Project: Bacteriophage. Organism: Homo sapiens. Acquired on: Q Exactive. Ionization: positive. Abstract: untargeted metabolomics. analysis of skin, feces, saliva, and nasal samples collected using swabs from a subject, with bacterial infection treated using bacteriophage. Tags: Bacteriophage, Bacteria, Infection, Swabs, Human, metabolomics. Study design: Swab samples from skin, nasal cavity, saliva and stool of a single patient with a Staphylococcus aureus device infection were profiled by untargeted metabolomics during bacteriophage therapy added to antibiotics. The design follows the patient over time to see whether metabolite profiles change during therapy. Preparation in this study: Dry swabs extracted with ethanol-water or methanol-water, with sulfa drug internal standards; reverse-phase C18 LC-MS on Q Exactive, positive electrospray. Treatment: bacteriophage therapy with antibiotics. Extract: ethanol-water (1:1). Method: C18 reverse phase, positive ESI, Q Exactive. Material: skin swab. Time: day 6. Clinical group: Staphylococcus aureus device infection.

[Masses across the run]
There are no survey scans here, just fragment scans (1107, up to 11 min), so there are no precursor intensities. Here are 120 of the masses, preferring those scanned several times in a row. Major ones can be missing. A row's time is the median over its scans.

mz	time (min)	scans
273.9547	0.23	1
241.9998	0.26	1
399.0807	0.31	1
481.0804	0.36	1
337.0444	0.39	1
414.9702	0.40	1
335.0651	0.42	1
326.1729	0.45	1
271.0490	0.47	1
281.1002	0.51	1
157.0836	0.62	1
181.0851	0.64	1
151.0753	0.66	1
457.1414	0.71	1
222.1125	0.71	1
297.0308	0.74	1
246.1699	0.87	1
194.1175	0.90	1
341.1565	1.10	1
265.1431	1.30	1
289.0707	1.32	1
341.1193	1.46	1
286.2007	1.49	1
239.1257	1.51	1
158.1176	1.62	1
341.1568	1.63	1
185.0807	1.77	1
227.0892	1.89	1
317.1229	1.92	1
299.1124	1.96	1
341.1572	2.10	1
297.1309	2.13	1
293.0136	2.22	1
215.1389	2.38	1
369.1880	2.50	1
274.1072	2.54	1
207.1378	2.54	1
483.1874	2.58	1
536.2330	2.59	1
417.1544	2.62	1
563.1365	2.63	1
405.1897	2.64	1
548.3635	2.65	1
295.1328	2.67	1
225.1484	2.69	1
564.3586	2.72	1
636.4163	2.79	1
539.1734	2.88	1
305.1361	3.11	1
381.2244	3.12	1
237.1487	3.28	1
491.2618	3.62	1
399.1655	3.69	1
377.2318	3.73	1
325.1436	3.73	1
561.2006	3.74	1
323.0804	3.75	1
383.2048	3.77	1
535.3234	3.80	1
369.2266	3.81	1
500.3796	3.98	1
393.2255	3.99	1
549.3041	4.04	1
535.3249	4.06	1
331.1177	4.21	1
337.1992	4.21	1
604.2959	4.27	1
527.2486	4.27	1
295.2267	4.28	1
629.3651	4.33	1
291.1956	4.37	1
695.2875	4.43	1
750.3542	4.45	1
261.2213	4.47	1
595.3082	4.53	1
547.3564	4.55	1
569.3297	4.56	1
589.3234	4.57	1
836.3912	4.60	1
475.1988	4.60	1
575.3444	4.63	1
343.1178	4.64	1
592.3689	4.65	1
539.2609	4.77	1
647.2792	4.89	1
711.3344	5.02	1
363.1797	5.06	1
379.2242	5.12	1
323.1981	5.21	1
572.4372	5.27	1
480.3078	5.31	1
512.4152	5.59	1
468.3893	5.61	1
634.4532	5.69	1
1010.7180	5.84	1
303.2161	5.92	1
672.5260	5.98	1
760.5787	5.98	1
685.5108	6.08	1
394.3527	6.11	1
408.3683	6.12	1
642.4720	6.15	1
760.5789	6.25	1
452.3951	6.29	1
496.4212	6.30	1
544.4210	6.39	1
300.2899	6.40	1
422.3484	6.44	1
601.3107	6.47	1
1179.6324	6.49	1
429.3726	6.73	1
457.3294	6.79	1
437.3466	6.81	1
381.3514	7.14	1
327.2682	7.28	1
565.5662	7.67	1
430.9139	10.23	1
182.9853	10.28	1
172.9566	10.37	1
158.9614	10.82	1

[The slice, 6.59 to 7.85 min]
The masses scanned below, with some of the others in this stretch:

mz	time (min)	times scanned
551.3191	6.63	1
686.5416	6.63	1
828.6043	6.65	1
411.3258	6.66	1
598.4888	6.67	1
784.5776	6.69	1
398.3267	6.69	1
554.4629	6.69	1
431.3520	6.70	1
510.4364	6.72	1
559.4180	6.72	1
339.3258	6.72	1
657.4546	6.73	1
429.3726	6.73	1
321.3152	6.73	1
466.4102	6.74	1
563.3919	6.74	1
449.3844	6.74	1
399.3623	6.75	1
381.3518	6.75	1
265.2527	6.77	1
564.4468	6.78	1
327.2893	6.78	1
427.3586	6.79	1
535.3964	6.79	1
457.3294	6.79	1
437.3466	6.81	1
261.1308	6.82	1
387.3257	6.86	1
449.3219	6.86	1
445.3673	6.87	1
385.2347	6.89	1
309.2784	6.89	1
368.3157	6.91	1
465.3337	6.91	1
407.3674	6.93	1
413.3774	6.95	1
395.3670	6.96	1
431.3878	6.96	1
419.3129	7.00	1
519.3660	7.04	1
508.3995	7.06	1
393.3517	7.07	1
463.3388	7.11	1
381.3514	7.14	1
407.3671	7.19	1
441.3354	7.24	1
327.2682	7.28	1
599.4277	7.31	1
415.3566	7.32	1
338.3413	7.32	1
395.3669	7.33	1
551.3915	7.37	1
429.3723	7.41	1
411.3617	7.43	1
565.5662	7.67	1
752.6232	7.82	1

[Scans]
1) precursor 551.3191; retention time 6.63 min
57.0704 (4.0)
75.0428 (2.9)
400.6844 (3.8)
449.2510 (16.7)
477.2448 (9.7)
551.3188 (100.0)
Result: C28H48NaO9+; most likely C28H48O9 as [M+Na]+. No structure assigned. Another ion of the same compound would help confirm this.
Assigned peaks:
  57.0704 C4H9+
  449.2510 C23H38NaO7+ (loss of C5H10O2)
  477.2448 C24H38NaO8+ (loss of C4H10O)
  551.3188 precursor

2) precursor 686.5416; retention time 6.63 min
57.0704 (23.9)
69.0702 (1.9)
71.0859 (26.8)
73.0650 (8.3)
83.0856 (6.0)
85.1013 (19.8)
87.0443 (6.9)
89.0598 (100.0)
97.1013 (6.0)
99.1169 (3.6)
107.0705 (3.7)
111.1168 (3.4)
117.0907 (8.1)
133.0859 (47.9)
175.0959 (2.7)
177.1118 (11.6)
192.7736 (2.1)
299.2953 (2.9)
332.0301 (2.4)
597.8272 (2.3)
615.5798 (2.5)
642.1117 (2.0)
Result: Tentatively CCCCCCCCCCCCCCCOCCOCCOCCOCCOCCOCCOCCOCCOCCOCCO or a related isomer (C35H72O11, [M+NH4]+).
Ranked candidates for C35H72O11 [M+NH4]+:
  CCCCCCCCCCCCCCCOCCOCCOCCOCCOCCOCCOCCOCCOCCOCCO, p=0.40
  not listed, p=0.60
Assigned peaks:
  57.0704 C4H9+
  71.0859 C5H11+
  73.0650 C4H9O+
  83.0856 C6H11+
  85.1013 C6H13+
  87.0443 C4H7O2+
  89.0598 C4H9O2+
  97.1013 C7H13+
  117.0907 C6H13O2+
  133.0859 C6H13O3+
  177.1118 C8H17O4+

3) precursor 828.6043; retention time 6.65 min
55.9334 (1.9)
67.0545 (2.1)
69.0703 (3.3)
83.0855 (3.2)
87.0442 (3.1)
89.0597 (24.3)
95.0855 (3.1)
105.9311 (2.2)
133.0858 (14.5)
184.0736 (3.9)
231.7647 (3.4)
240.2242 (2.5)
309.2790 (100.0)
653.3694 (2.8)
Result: Tentatively CCCCCCCCC=CCCCCCCCC(=O)OCCOCCOCCOCCOCCOCCOCCOCCOCCOCCOCCOCCO or a related isomer (C42H82O14, [M+NH4]+).
Assigned peaks:
  89.0597 C4H9O2+
  133.0858 C6H13O3+
  309.2790 C20H37O2+

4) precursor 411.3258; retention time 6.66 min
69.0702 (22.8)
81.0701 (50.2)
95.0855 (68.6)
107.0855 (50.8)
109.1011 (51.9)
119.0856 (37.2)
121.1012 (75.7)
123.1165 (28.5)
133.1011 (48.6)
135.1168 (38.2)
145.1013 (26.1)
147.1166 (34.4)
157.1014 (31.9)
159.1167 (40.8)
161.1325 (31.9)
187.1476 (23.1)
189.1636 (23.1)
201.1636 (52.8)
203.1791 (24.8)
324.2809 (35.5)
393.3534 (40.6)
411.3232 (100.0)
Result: Ranked ion formulas (unconfirmed): C28H43O2+ 0.89. If C28H43O2+: fragment formulas: 203.1791 C15H23+, 201.1636 C15H21+, 189.1636 C14H21+, 187.1476 C14H19+, 161.1325 C12H17+, 159.1167 C12H15+, 157.1014 C12H13+, 147.1166 C11H15+, 145.1013 C11H13+, 135.1168 C10H15+, 133.1011 C10H13+, 123.1165 C9H15+, 121.1012 C9H13+, 119.0856 C9H11+, 109.1011 C8H13+, 107.0855 C8H11+, 95.0855 C7H11+, 81.0701 C6H9+, 69.0702 C5H9+.

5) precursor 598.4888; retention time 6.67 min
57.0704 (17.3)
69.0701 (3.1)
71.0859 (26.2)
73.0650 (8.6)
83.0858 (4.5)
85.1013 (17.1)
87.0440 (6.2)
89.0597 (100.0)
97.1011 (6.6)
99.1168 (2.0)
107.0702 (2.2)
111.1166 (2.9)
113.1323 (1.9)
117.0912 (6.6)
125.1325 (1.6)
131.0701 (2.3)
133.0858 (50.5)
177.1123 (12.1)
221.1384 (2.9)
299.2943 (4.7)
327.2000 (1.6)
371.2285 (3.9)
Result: Tentatively CCCCCCCCCCCCCCCOCCOCCOCCOCCOCCOCCOCCOCCO or a related isomer (C31H64O9, [M+NH4]+). Class: Organooxygen compounds.
Assigned peaks:
  57.0704 C4H9+
  71.0859 C5H11+
  73.0650 C4H9O+
  83.0858 C6H11+
  85.1013 C6H13+
  87.0440 C4H7O2+
  97.1011 C7H13+
  117.0912 C6H13O2+
  299.2943 C19H39O2+

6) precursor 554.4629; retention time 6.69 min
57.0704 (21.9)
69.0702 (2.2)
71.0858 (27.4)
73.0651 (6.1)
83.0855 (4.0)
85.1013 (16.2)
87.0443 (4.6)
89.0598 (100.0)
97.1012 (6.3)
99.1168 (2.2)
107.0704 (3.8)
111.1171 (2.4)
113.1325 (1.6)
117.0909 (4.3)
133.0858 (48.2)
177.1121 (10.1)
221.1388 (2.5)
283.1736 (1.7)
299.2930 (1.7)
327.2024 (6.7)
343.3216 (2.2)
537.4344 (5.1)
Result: Tentatively CCCCCCCCCCCCCCCOCCOCCOCCOCCOCCOCCOCCO or a related isomer (C29H60O8, [M+NH4]+). Class: Organooxygen compounds.
Assigned peaks:
  57.0704 C4H9+
  71.0858 C5H11+
  73.0651 C4H9O+
  85.1013 C6H13+
  87.0443 C4H7O2+
  97.1012 C7H13+
  117.0909 C6H13O2+
  327.2024 C14H31O8+
  537.4344 C29H61O8+ (loss of NH3)

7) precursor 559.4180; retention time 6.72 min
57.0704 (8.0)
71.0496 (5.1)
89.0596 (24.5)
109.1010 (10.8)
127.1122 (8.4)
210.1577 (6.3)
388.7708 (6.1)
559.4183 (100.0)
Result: Appears at about the same time as scan 6, and together they fit one molecule, C29H60O8, as [M+NH4]+ there and [M+Na]+ here. Tentatively CCCCCCCCCCCCCCCOCCOCCOCCOCCOCCOCCOCCO or a related isomer (C29H60O8, [M+Na]+). Class: Organooxygen compounds. Another ion of the same compound would help confirm this.
Assigned peaks:
  57.0704 C4H9+
  71.0496 C4H7O+
  109.1010 C8H13+
  127.1122 C8H15O+
  559.4183 precursor

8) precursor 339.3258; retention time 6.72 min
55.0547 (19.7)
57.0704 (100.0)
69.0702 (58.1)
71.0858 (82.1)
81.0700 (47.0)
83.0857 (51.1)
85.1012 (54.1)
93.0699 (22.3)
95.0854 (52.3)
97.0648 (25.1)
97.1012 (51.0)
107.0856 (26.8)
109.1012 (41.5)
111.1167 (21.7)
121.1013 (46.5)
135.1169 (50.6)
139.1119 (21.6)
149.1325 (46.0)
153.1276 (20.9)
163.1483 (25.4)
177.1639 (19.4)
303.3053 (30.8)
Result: C22H43O2+; most likely C22H44O3 as [M+H-H2O]+. No structure assigned.
Assigned peaks:
  55.0547 C4H7+
  57.0704 C4H9+
  69.0702 C5H9+
  71.0858 C5H11+
  81.0700 C6H9+
  83.0857 C6H11+
  85.1012 C6H13+
  93.0699 C7H9+
  95.0854 C7H11+
  97.0648 C6H9O+
  97.1012 C7H13+
  107.0856 C8H11+
  109.1012 C8H13+
  111.1167 C8H15+
  121.1013 C9H13+
  135.1169 C10H15+
  139.1119 C9H15O+
  149.1325 C11H17+
  153.1276 C10H17O+ (loss of C12H26O)
  163.1483 C12H19+
  177.1639 C13H21+
  303.3053 C22H39+ (loss of 2 H2O)

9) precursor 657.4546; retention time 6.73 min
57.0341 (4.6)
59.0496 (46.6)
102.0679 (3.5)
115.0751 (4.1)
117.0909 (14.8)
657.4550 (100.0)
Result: C34H66NaO10+; most likely C34H66O10 as [M+Na]+. No structure assigned. Class: Fatty Acyls. Another ion of the same compound would help confirm this.
Assigned peaks:
  57.0341 C3H5O+
  59.0496 C3H7O+
  115.0751 C6H11O2+
  117.0909 C6H13O2+
  657.4550 precursor

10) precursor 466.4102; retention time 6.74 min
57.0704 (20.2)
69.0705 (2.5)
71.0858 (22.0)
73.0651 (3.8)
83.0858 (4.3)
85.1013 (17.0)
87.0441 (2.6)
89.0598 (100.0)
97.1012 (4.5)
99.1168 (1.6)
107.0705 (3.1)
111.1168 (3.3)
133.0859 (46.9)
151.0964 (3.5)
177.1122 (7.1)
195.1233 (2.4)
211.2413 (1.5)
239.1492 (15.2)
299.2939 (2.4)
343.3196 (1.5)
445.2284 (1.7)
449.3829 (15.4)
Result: Tentatively CCCCCCCCCCCCCCCOCCOCCOCCOCCOCCO or a related isomer (C25H52O6, [M+NH4]+).
Assigned peaks:
  57.0704 C4H9+
  71.0858 C5H11+
  83.0858 C6H11+
  85.1013 C6H13+
  97.1012 C7H13+
  239.1492 C10H23O6+
  449.3829 C25H53O6+ (loss of NH3)

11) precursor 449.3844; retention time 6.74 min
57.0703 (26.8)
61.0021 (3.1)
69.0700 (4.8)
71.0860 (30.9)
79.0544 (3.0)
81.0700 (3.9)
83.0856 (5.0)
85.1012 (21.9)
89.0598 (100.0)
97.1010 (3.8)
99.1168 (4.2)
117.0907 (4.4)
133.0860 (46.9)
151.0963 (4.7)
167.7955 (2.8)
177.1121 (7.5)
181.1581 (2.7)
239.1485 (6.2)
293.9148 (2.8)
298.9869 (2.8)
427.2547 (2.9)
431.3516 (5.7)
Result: Appears at about the same time as scan 10, and the two masses fit one molecule, C25H52O6, as [M+NH4]+ there and [M+H]+ here. Tentatively CCCCCCCCCCCCCCCOCCOCCOCCOCCOCCO or a related isomer (C25H52O6, [M+H]+). Class: Organooxygen compounds.
Assigned peaks:
  57.0703 C4H9+
  69.0700 C5H9+
  71.0860 C5H11+
  83.0856 C6H11+
  85.1012 C6H13+
  99.1168 C7H15+
  117.0907 C6H13O2+
  151.0963 C6H15O4+
  239.1485 C10H23O6+

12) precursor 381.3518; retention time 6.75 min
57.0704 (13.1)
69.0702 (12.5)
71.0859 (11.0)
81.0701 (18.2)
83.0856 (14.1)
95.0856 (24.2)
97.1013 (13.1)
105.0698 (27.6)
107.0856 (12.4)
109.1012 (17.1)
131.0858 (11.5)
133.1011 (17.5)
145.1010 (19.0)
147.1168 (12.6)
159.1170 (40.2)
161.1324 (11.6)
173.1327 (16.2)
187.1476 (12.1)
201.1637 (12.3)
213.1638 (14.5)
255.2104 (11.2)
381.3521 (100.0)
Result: Tentative composition C28H45+.
Assigned peaks:
  57.0704 C4H9+
  69.0702 C5H9+
  71.0859 C5H11+
  81.0701 C6H9+
  83.0856 C6H11+
  95.0856 C7H11+
  97.1013 C7H13+
  105.0698 C8H9+
  107.0856 C8H11+
  109.1012 C8H13+
  131.0858 C10H11+
  133.1011 C10H13+
  145.1010 C11H13+
  147.1168 C11H15+
  159.1170 C12H15+
  161.1324 C12H17+
  173.1327 C13H17+
  187.1476 C14H19+ (loss of C14H26)
  201.1637 C15H21+ (loss of C13H24)
  213.1638 C16H21+ (loss of C12H24)
  255.2104 C19H27+ (loss of C9H18)
  381.3521 precursor

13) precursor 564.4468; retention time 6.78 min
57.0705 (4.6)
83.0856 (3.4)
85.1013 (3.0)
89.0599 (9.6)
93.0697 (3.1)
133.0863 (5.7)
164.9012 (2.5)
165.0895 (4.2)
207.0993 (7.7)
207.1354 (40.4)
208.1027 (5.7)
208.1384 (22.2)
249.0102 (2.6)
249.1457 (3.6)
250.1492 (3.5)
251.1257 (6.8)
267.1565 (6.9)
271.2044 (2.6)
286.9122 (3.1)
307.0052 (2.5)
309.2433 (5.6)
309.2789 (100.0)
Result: Tentatively CCCCCCCCC=CCCCCCCCC(=O)OCCOCCOCCOCCOCCOCCO or a related isomer (C30H58O8, [M+NH4]+).
Assigned peaks:
  57.0705 C4H9+
  309.2433 C19H33O3+
  309.2789 C20H37O2+

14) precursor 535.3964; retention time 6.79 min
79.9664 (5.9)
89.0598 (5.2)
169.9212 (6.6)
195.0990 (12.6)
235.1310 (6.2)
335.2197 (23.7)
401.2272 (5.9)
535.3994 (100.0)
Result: C30H56NaO6+; most likely C30H56O6 as [M+Na]+. No structure assigned.
Assigned peaks:
  195.0990 C9H16NaO3+
  235.1310 C12H20NaO3+
  335.2197 C18H32NaO4+
  535.3994 precursor

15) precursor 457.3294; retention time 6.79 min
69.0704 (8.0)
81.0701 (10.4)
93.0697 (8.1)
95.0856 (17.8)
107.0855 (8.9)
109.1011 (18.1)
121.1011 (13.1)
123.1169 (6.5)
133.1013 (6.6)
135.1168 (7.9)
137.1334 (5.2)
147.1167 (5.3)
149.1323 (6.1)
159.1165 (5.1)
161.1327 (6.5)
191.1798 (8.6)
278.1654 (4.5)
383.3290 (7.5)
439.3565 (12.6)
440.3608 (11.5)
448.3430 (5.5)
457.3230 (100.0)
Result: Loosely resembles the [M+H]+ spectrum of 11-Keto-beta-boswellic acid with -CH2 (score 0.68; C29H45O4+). Ranked ion formulas (unconfirmed): C29H45O4+ 0.08. Neutral losses: C2H2O3 to 383.3290. Low-mass fragments fit 161.1327 C12H17+, 159.1165 C12H15+, 149.1323 C11H17+, 147.1167 C11H15+, 135.1168 C10H15+, 133.1013 C10H13+, 123.1169 C9H15+, 121.1011 C9H13+, 109.1011 C8H13+, 107.0855 C8H11+, 95.0856 C7H11+, 93.0697 C7H9+, 81.0701 C6H9+, 69.0704 C5H9+.

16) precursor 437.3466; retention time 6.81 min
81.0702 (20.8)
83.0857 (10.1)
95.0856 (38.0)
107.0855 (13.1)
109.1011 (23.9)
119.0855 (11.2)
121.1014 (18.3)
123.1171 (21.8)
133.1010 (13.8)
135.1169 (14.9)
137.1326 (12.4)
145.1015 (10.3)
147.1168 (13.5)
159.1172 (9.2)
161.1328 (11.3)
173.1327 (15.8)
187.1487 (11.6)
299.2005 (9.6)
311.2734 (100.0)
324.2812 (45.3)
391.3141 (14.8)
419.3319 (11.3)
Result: Low-mass fragments fit 173.1327 C13H17+, 161.1328 C12H17+, 159.1172 C12H15+, 147.1168 C11H15+, 145.1015 C11H13+, 137.1326 C10H17+, 135.1169 C10H15+, 133.1010 C10H13+, 123.1171 C9H15+, 121.1014 C9H13+, 119.0855 C9H11+, 109.1011 C8H13+, 107.0855 C8H11+, 95.0856 C7H11+, 83.0857 C6H11+, 81.0702 C6H9+.

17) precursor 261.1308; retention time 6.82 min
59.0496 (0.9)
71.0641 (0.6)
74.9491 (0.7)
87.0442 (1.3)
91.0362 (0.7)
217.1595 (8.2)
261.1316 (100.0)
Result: Tentative composition C10H22NaO6+. Another ion of the same compound would help confirm this.

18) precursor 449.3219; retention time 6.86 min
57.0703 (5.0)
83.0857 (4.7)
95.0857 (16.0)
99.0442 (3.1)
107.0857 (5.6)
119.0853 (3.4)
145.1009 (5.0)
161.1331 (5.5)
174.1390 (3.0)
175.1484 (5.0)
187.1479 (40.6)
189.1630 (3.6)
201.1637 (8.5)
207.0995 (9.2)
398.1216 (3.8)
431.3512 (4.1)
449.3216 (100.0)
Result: Ranked ion formulas (unconfirmed): C22H45N2O7+ 0.35. Low-mass fragments fit 161.1331 C12H17+, 145.1009 C11H13+, 119.0853 C9H11+, 107.0857 C8H11+, 99.0442 C5H7O2+, 95.0857 C7H11+, 83.0857 C6H11+, 57.0703 C4H9+.

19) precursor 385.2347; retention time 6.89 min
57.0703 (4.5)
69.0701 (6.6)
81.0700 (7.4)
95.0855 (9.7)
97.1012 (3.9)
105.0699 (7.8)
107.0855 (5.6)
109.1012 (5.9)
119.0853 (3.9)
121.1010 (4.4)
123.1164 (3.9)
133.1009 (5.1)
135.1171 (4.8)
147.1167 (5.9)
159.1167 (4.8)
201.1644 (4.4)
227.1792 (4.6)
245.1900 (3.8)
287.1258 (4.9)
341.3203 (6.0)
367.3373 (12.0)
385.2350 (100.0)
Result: C22H34NaO4+; most likely C22H34O4 as [M+Na]+. No structure assigned.
Ranked candidates for C22H34O4 [M+Na]+:
  Diheptyl phthalate, CCCCCCCOC(=O)c1ccccc1C(=O)OCCCCCCC, p=0.11
  diheptyl benzene-1,4-dicarboxylate, CCCCCCCOC(=O)c1ccc(C(=O)OCCCCCCC)cc1, p=0.08
  Diisoheptyl phthalate, CC(C)CCCCOC(=O)c1ccccc1C(=O)OCCCCC(C)C, p=0.04
  not listed, p=0.77
Assigned peaks:
  57.0703 C4H9+
  69.0701 C5H9+
  81.0700 C6H9+
  95.0855 C7H11+
  97.1012 C7H13+
  105.0699 C8H9+
  107.0855 C8H11+
  109.1012 C8H13+
  119.0853 C9H11+
  121.1010 C9H13+
  123.1164 C9H15+
  133.1009 C10H13+
  135.1171 C10H15+
  147.1167 C11H15+
  159.1167 C12H15+
  201.1644 C15H21+ (loss of C7H13NaO4)
  227.1792 C17H23+ (loss of C5H11NaO4)
  245.1900 C17H25O+ (loss of C5H9NaO3)
  287.1258 C15H20NaO4+ (loss of C7H14)
  385.2350 precursor

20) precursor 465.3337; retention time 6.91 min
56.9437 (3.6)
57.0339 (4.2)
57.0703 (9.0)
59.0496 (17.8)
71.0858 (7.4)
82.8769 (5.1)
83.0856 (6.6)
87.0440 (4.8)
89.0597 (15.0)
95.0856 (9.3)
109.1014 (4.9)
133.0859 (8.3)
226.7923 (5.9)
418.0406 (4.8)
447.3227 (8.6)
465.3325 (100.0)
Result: Tentative composition C26H45N2O5+. This scan alone may not settle the call.
Assigned peaks:
  57.0339 C3H5O+
  57.0703 C4H9+
  59.0496 C3H7O+
  71.0858 C5H11+
  83.0856 C6H11+
  87.0440 C4H7O2+
  95.0856 C7H11+
  109.1014 C8H13+
  447.3227 C26H43N2O4+ (loss of H2O)
  465.3325 precursor

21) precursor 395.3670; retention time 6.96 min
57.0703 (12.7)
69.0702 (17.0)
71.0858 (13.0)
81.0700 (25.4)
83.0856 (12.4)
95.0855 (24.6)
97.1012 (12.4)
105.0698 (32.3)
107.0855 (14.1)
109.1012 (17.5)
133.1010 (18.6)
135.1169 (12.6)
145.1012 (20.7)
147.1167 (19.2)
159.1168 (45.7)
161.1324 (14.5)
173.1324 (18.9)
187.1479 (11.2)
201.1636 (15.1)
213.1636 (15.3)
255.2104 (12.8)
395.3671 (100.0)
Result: C29H47+; most likely C29H50O2 as [M+H-2H2O]+. No structure assigned. Class: Steroids and steroid derivatives.
Assigned peaks:
  57.0703 C4H9+
  69.0702 C5H9+
  71.0858 C5H11+
  81.0700 C6H9+
  83.0856 C6H11+
  95.0855 C7H11+
  97.1012 C7H13+
  105.0698 C8H9+
  107.0855 C8H11+
  109.1012 C8H13+
  133.1010 C10H13+
  135.1169 C10H15+
  145.1012 C11H13+
  147.1167 C11H15+
  159.1168 C12H15+
  161.1324 C12H17+
  173.1324 C13H17+
  187.1479 C14H19+
  201.1636 C15H21+ (loss of C14H26)
  213.1636 C16H21+ (loss of C13H26)
  255.2104 C19H27+ (loss of C10H20)
  395.3671 precursor

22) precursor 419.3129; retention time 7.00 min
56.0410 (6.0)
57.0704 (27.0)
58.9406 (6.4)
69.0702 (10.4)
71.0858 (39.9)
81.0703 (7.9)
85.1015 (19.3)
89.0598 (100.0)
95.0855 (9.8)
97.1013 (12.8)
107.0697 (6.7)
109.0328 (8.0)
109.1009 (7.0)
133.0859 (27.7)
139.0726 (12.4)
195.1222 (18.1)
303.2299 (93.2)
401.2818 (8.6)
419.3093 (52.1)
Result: Low-mass fragments fit 133.0859 C6H13O3+, 109.1009 C8H13+, 107.0697 C4H11O3+, 97.1013 C7H13+, 95.0855 C7H11+, 89.0598 C4H9O2+, 85.1015 C6H13+, 81.0703 C6H9+, 71.0858 C5H11+, 69.0702 C5H9+, 57.0704 C4H9+.

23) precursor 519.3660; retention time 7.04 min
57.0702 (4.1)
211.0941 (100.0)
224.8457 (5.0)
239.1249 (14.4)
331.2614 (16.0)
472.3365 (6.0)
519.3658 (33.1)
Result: Tentative composition C29H52NaO6+. This scan alone may not settle the call.
Assigned peaks:
  57.0702 C4H9+
  211.0941 C9H16NaO4+
  239.1249 C11H20NaO4+
  331.2614 C20H36NaO2+ (loss of C9H16O4)
  519.3658 precursor

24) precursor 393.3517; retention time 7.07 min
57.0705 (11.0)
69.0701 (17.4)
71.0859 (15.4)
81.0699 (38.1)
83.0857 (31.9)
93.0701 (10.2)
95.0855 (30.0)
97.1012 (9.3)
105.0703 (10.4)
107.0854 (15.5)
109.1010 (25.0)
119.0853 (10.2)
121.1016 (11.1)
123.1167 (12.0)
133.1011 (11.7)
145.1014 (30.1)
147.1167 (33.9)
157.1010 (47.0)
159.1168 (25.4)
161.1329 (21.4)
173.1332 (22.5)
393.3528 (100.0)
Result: Tentative composition C29H45+.
Assigned peaks:
  57.0705 C4H9+
  69.0701 C5H9+
  71.0859 C5H11+
  81.0699 C6H9+
  83.0857 C6H11+
  93.0701 C7H9+
  95.0855 C7H11+
  97.1012 C7H13+
  105.0703 C8H9+
  107.0854 C8H11+
  109.1010 C8H13+
  119.0853 C9H11+
  121.1016 C9H13+
  123.1167 C9H15+
  133.1011 C10H13+
  145.1014 C11H13+
  147.1167 C11H15+
  157.1010 C12H13+
  159.1168 C12H15+
  161.1329 C12H17+
  173.1332 C13H17+
  393.3528 precursor

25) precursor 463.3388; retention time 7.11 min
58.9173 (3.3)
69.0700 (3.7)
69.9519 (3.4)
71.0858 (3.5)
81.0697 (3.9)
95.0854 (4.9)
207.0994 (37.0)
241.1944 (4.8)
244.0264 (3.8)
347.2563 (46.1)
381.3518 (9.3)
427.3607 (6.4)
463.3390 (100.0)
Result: Tentative composition C26H48NaO5+.
Assigned peaks:
  69.0700 C5H9+
  71.0858 C5H11+
  81.0697 C6H9+
  95.0854 C7H11+
  207.0994 C10H16NaO3+
  241.1944 C18H25+
  347.2563 C20H36NaO3+ (loss of C6H12O2)
  463.3390 precursor

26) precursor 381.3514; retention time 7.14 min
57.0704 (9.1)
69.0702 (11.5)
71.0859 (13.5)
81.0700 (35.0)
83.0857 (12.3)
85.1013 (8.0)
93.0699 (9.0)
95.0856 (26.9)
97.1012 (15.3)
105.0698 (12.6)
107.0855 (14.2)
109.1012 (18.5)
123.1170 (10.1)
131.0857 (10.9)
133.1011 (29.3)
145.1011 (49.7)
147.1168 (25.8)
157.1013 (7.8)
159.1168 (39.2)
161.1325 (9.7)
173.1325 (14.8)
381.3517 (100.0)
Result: C28H45+; most likely C28H48O2 as [M+H-2H2O]+. No structure assigned. Class: Steroids and steroid derivatives.
Assigned peaks:
  57.0704 C4H9+
  69.0702 C5H9+
  71.0859 C5H11+
  81.0700 C6H9+
  83.0857 C6H11+
  85.1013 C6H13+
  93.0699 C7H9+
  95.0856 C7H11+
  97.1012 C7H13+
  105.0698 C8H9+
  107.0855 C8H11+
  109.1012 C8H13+
  123.1170 C9H15+
  131.0857 C10H11+
  133.1011 C10H13+
  145.1011 C11H13+
  147.1168 C11H15+
  157.1013 C12H13+
  159.1168 C12H15+
  161.1325 C12H17+
  173.1325 C13H17+
  381.3517 precursor

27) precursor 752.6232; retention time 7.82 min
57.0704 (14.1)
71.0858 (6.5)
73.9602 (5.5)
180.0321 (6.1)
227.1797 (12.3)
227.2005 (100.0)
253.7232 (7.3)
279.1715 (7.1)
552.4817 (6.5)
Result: [M+NH4]+ of C41H82O10; probably CCCCCCCCCCCCCOCCOCCOCCOCCOCCOCCOCCOCCOC(=O)CCCCCCCCCCC or a near isomer.
Assigned peaks:
  57.0704 C4H9+
  71.0858 C5H11+
  227.1797 C17H23+
  227.2005 C14H27O2+

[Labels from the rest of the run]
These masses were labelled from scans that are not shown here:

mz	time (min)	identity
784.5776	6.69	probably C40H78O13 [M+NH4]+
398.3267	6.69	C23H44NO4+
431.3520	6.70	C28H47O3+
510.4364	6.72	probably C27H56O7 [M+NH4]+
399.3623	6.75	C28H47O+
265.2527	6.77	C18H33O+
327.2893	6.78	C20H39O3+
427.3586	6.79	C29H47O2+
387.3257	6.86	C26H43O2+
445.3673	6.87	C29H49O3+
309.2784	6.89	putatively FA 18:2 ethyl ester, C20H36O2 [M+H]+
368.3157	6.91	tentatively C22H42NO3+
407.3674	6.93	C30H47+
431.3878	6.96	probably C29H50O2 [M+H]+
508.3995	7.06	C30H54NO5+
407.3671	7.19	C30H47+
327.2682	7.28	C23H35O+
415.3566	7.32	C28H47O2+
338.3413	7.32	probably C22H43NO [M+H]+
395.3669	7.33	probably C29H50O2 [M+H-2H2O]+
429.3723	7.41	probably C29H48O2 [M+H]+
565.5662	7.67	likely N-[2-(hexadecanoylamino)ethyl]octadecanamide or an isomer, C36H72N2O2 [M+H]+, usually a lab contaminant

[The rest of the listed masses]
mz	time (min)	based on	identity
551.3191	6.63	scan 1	probably C28H48O9 [M+Na]+
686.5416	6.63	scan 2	tentatively CCCCCCCCCCCCCCCOCCOCCOCCOCCOCCOCCOCCOCCOCCOCCO or an isomer, C35H72O11 [M+NH4]+, usually a lab contaminant
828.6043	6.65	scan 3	tentatively CCCCCCCCC=CCCCCCCCC(=O)OCCOCCOCCOCCOCCOCCOCCOCCOCCOCCOCCOCCO or an isomer, C42H82O14 [M+NH4]+, usually a lab contaminant
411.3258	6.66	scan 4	unknown
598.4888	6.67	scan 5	tentatively CCCCCCCCCCCCCCCOCCOCCOCCOCCOCCOCCOCCOCCO or an isomer, C31H64O9 [M+NH4]+, usually a lab contaminant
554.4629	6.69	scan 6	tentatively CCCCCCCCCCCCCCCOCCOCCOCCOCCOCCOCCOCCO or an isomer, C29H60O8 [M+NH4]+, usually a lab contaminant
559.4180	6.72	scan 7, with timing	probably [M+Na]+ of the molecule that gives 554.4629 (tentatively CCCCCCCCCCCCCCCOCCOCCOCCOCCOCCOCCOCCO or an isomer), usually a lab contaminant
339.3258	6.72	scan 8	probably C22H44O3 [M+H-H2O]+
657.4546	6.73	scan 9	probably C34H66O10 [M+Na]+
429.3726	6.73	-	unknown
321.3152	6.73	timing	probably [M+H-2H2O]+ of the molecule that gives 339.3258 (C22H44O3)
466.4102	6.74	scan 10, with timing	probably [M+NH4]+ of the molecule that gives 449.3844 (tentatively CCCCCCCCCCCCCCCOCCOCCOCCOCCOCCO or an isomer), usually a lab contaminant
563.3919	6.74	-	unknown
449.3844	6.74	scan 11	tentatively CCCCCCCCCCCCCCCOCCOCCOCCOCCOCCO or an isomer, C25H52O6 [M+H]+, usually a lab contaminant
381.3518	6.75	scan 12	tentatively C28H45+
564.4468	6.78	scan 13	tentatively CCCCCCCCC=CCCCCCCCC(=O)OCCOCCOCCOCCOCCOCCO or an isomer, C30H58O8 [M+NH4]+, usually a lab contaminant
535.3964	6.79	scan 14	probably C30H56O6 [M+Na]+
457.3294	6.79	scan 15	unknown
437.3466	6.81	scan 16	unknown
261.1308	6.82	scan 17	tentatively C10H22NaO6+
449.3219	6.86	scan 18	unknown
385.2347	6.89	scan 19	probably C22H34O4 [M+Na]+
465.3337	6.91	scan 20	tentatively C26H45N2O5+
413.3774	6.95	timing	probably [M+H-H2O]+ of the molecule that gives 431.3878 (C29H50O2)
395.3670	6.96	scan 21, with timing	probably [M+H-2H2O]+ of the molecule that gives 431.3878 (C29H50O2)
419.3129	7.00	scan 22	unknown
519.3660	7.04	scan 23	tentatively C29H52NaO6+
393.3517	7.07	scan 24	tentatively C29H45+
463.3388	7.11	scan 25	tentatively C26H48NaO5+
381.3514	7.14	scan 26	probably C28H48O2 [M+H-2H2O]+
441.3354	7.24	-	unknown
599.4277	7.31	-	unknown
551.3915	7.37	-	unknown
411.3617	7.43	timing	probably [M+H-H2O]+ of the molecule that gives 429.3723 (C29H48O2)
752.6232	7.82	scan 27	likely CCCCCCCCCCCCCOCCOCCOCCOCCOCCOCCOCCOCCOC(=O)CCCCCCCCCCC or an isomer, C41H82O10 [M+NH4]+, usually a lab contaminant

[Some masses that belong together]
- At 6.69 min, 2 masses probably come from one molecule, tentatively CCCCCCCCCCCCCCCOCCOCCOCCOCCOCCOCCOCCO or an isomer (C29H60O8), usually a lab contaminant: 554.4629 [M+NH4]+ and 559.4180 [M+Na]+.
- At 6.72 min, 2 masses probably come from one molecule, C22H44O3: 339.3258 [M+H-H2O]+ and 321.3152 [M+H-2H2O]+.
- At 6.74 min, 2 masses probably come from one molecule, tentatively CCCCCCCCCCCCCCCOCCOCCOCCOCCOCCO or an isomer (C25H52O6), usually a lab contaminant: 449.3844 [M+H]+ and 466.4102 [M+NH4]+.
- At 6.96 min, 3 masses probably come from one molecule, C29H50O2: 431.3878 [M+H]+, 413.3774 [M+H-H2O]+ and 395.3670 [M+H-2H2O]+.
- At 7.41 min, 2 masses probably come from one molecule, C29H48O2: 429.3723 [M+H]+ and 411.3617 [M+H-H2O]+.